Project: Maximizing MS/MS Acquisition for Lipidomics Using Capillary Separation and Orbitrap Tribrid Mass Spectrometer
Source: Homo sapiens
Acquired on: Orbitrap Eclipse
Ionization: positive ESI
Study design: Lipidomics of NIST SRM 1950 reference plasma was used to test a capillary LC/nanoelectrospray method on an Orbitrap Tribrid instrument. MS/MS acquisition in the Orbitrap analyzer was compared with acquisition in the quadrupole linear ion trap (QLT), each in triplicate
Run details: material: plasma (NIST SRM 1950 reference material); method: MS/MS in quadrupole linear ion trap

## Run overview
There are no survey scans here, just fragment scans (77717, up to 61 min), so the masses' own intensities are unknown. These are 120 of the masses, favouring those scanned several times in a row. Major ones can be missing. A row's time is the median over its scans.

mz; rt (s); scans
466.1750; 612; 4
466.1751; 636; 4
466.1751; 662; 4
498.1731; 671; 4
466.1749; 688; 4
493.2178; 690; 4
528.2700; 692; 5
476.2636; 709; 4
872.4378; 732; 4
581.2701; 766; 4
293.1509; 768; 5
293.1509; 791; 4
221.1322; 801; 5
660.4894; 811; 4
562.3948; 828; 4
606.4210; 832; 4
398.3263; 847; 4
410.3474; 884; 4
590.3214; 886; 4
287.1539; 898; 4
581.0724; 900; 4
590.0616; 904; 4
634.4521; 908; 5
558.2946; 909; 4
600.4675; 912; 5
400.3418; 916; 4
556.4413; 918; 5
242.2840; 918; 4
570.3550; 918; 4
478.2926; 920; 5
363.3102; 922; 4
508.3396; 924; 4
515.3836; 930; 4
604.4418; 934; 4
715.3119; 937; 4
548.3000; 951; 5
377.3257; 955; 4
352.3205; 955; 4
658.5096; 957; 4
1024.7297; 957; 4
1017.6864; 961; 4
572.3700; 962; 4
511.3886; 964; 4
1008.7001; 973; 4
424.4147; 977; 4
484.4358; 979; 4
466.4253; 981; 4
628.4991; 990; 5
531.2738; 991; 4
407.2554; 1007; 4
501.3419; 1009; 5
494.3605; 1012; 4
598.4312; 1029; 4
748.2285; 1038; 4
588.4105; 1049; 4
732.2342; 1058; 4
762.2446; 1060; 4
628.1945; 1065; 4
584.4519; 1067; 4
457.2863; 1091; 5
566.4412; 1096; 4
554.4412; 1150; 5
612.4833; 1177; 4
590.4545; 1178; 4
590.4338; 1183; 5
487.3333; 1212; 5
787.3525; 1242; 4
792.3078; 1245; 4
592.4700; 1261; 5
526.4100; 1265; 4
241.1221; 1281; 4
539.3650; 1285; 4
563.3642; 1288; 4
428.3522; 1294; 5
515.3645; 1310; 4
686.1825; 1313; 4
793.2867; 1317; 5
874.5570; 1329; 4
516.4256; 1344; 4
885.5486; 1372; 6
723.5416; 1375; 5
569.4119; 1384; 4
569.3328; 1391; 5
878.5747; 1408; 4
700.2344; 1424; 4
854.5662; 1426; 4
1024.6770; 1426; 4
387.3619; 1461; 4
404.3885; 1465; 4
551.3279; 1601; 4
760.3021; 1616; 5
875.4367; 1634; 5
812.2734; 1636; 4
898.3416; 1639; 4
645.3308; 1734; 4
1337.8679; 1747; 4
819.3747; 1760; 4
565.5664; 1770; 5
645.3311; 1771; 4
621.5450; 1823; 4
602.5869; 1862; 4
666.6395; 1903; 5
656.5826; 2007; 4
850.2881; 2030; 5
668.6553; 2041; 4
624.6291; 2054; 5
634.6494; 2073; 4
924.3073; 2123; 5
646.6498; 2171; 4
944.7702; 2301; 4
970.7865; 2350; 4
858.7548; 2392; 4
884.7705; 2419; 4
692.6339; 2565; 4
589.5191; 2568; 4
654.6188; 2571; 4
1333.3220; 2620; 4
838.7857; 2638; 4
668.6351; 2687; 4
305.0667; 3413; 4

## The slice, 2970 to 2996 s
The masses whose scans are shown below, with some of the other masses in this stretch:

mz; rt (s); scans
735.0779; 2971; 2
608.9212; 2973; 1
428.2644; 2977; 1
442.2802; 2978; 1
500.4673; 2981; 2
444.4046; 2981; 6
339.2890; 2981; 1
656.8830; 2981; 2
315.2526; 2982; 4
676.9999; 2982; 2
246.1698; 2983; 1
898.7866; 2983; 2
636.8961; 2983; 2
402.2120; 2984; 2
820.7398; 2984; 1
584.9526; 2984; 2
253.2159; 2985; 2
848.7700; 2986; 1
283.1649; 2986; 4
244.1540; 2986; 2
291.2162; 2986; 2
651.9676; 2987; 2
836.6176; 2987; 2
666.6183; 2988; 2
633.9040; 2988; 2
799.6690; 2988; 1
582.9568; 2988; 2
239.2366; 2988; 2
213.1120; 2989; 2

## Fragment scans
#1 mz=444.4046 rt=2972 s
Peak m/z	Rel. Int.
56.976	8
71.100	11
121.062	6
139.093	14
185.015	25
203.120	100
Best ion formula, uncertain: C26H54NO4+. A better scan would help confirm this. Some main peaks are unassigned, so the spectrum may be mixed.

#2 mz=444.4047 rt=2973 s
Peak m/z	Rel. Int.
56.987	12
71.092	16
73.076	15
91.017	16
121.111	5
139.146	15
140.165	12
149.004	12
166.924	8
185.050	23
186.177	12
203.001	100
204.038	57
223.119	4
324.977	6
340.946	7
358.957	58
Best ion formula, uncertain: C26H54NO4+. Some main peaks are unassigned, so the spectrum may be mixed.

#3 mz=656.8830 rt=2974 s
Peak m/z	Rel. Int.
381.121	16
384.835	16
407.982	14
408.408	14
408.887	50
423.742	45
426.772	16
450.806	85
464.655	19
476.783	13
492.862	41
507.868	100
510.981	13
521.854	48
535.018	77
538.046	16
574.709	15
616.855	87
Likely inorganic or metal-containing ion.

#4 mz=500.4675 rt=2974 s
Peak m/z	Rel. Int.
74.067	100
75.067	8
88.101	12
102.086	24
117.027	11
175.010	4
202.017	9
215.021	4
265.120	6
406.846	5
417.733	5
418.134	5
Best ion formula, uncertain: C30H62NO4+. Some main peaks are unassigned, so the spectrum may be mixed.

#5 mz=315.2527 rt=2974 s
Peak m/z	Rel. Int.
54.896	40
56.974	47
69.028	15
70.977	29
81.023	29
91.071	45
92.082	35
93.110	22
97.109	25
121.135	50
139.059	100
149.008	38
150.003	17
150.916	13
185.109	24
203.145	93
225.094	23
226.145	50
No confident formula. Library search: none.

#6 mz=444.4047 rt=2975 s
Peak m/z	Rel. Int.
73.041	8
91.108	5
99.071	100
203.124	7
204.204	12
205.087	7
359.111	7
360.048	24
Best ion formula, uncertain: C26H54NO4+. Some main peaks are unassigned, so the spectrum may be mixed.

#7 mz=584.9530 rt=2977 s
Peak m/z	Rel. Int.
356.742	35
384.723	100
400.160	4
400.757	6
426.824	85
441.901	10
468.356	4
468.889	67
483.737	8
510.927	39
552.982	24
Likely inorganic or metal-containing ion.

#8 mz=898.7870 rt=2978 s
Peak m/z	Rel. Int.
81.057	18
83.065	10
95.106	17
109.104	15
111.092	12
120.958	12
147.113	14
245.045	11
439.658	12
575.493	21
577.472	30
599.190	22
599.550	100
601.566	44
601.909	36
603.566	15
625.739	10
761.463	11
Best ion formula, uncertain: C57H104NO6+.

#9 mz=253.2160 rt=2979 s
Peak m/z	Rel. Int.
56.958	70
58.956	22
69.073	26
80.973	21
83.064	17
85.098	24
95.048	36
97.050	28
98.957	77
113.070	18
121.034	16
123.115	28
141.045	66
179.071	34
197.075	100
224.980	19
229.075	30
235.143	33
No confident formula. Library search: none.

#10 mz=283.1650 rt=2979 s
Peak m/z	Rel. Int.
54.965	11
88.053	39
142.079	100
Best ion formula, uncertain: C14H23N2O4+. A better scan would help confirm this.

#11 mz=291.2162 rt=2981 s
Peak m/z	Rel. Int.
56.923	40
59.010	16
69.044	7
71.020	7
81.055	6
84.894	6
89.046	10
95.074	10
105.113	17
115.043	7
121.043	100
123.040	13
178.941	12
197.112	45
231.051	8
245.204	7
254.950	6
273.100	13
No confident formula. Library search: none.

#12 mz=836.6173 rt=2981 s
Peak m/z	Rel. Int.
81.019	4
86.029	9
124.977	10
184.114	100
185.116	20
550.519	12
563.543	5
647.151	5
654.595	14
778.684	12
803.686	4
Best ion formula, uncertain: C48H87NO8P+. Some main peaks are unassigned, so the spectrum may be mixed.

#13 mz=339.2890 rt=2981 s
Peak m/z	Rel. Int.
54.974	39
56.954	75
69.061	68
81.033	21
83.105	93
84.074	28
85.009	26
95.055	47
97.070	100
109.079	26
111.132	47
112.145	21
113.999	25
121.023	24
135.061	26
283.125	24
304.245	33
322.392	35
No confident formula. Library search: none.

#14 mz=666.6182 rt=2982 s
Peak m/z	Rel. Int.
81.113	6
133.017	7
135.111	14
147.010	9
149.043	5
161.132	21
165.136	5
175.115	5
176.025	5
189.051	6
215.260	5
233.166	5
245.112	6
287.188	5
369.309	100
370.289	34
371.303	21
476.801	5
The ion is C45H80NO2+. A better scan would help confirm this. Some main peaks are unassigned, so the spectrum may be mixed.

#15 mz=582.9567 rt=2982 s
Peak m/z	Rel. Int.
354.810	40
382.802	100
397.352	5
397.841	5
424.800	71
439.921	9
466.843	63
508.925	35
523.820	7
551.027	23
Likely inorganic or metal-containing ion.

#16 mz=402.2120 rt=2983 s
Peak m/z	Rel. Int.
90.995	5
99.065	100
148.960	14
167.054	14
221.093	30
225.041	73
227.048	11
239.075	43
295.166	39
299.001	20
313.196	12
Likely siloxane background ion. A better scan would help confirm this.

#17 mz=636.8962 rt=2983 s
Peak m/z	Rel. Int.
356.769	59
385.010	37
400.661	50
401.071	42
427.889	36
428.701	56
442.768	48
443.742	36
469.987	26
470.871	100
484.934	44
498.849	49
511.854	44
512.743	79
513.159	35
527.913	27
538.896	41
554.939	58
Likely inorganic or metal-containing ion.

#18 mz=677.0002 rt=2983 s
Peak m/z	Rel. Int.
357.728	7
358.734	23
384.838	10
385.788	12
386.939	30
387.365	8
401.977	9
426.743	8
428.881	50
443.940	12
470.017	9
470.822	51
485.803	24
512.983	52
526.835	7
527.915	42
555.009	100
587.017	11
Likely inorganic or metal-containing ion.

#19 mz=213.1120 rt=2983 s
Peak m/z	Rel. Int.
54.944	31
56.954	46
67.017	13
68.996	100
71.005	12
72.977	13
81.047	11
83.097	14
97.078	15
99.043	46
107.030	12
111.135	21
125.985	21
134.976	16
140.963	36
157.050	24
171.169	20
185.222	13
Best ion formula, uncertain: C11H17O4+. Some main peaks are unassigned, so the spectrum may be mixed.

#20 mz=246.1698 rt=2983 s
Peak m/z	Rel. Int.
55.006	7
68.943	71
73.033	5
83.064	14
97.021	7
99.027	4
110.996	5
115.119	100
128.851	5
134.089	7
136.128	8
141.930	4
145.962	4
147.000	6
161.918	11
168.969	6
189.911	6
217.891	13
Best ion formula, uncertain: C12H24NO4+. A better scan would help confirm this. Some main peaks are unassigned, so the spectrum may be mixed.

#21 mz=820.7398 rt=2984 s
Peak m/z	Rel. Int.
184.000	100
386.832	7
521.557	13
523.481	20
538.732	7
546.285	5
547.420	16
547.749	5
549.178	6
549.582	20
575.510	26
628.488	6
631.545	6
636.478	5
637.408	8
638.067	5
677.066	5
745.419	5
Best ion formula, uncertain: C51H98NO6+.

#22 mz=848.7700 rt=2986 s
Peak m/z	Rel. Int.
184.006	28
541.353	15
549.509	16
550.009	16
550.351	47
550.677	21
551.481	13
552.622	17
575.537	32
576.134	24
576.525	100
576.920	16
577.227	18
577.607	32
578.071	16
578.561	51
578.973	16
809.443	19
Best ion formula, uncertain: C53H102NO6+. Some main peaks are unassigned, so the spectrum may be mixed.

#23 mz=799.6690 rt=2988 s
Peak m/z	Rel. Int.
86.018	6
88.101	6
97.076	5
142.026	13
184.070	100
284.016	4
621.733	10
Best ion formula, uncertain: C46H92N2O6P+.

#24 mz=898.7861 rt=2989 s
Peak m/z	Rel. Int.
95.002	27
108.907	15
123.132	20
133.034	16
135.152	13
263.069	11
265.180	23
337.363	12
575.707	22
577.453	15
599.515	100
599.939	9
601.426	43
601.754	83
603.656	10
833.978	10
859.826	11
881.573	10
Best ion formula, uncertain: C55H105NNaO6+. Another ion of the same compound would help confirm this.

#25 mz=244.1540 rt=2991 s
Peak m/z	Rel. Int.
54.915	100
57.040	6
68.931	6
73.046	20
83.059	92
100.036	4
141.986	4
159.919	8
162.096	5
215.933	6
The ion is C12H22NO4+. A better scan would help confirm this. Some main peaks are unassigned, so the spectrum may be mixed.

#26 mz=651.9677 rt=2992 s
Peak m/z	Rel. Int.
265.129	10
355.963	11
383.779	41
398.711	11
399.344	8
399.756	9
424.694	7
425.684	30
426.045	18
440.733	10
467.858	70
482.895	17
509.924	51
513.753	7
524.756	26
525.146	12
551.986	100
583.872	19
Likely inorganic or metal-containing ion.

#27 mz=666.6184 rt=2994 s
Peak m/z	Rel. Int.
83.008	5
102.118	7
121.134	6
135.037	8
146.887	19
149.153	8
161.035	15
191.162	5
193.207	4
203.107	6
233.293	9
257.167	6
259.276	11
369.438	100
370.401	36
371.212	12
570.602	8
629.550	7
Best ion formula, uncertain: C45H80NO2+. Some main peaks are unassigned, so the spectrum may be mixed.

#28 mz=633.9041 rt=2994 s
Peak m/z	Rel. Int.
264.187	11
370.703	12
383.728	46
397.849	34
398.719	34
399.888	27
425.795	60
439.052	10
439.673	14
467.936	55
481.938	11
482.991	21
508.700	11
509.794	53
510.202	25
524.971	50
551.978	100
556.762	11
Likely inorganic or metal-containing ion.

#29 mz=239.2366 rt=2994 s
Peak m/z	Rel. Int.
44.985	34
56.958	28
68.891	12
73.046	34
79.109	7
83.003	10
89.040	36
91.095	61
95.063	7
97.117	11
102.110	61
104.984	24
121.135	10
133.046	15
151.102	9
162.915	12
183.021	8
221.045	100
No confident formula. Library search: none.

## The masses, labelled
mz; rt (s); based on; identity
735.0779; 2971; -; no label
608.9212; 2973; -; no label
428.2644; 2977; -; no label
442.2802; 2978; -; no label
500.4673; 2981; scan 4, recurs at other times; tentatively C30H62NO4+ (the spectrum may be mixed) (perhaps background, or a peak's tail)
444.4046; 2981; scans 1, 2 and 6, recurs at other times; tentatively C26H54NO4+ (the spectrum may be mixed) (perhaps background, or a peak's tail)
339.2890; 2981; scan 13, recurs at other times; no label (perhaps background, or a peak's tail)
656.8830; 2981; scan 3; probably an inorganic or metal-containing ion
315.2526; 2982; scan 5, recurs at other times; no label (perhaps background, or a peak's tail)
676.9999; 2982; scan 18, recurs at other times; probably an inorganic or metal-containing ion (perhaps background, or a peak's tail)
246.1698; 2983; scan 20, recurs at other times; tentatively C12H24NO4+ (the spectrum may be mixed) (perhaps background, or a peak's tail)
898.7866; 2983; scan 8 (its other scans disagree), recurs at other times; tentatively C57H104NO6+ (perhaps background, or a peak's tail)
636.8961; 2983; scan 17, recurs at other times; probably an inorganic or metal-containing ion (perhaps background, or a peak's tail)
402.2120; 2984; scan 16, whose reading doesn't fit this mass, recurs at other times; no label (perhaps background, or a peak's tail)
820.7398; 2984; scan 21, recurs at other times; tentatively C51H98NO6+ (perhaps background, or a peak's tail)
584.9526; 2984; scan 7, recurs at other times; probably an inorganic or metal-containing ion (perhaps background, or a peak's tail)
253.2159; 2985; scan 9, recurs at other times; no label (perhaps background, or a peak's tail)
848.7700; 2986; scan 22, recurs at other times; tentatively C53H102NO6+ (the spectrum may be mixed) (perhaps background, or a peak's tail)
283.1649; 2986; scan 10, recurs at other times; tentatively C14H23N2O4+ (perhaps background, or a peak's tail)
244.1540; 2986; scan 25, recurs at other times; probably C12H22NO4+ (the spectrum may be mixed) (perhaps background, or a peak's tail)
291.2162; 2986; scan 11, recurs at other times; no label (perhaps background, or a peak's tail)
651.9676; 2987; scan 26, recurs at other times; probably an inorganic or metal-containing ion (perhaps background, or a peak's tail)
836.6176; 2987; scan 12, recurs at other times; tentatively C48H87NO8P+ (the spectrum may be mixed) (perhaps background, or a peak's tail)
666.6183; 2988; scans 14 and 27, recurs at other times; probably C45H80NO2+ (the spectrum may be mixed) (perhaps background, or a peak's tail)
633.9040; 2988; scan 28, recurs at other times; probably an inorganic or metal-containing ion (perhaps background, or a peak's tail)
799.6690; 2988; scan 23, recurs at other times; tentatively C46H92N2O6P+ (perhaps background, or a peak's tail)
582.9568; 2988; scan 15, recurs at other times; probably an inorganic or metal-containing ion (perhaps background, or a peak's tail)
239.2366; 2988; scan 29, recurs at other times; no label (perhaps background, or a peak's tail)
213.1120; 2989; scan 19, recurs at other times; tentatively C11H17O4+ (the spectrum may be mixed) (perhaps background, or a peak's tail)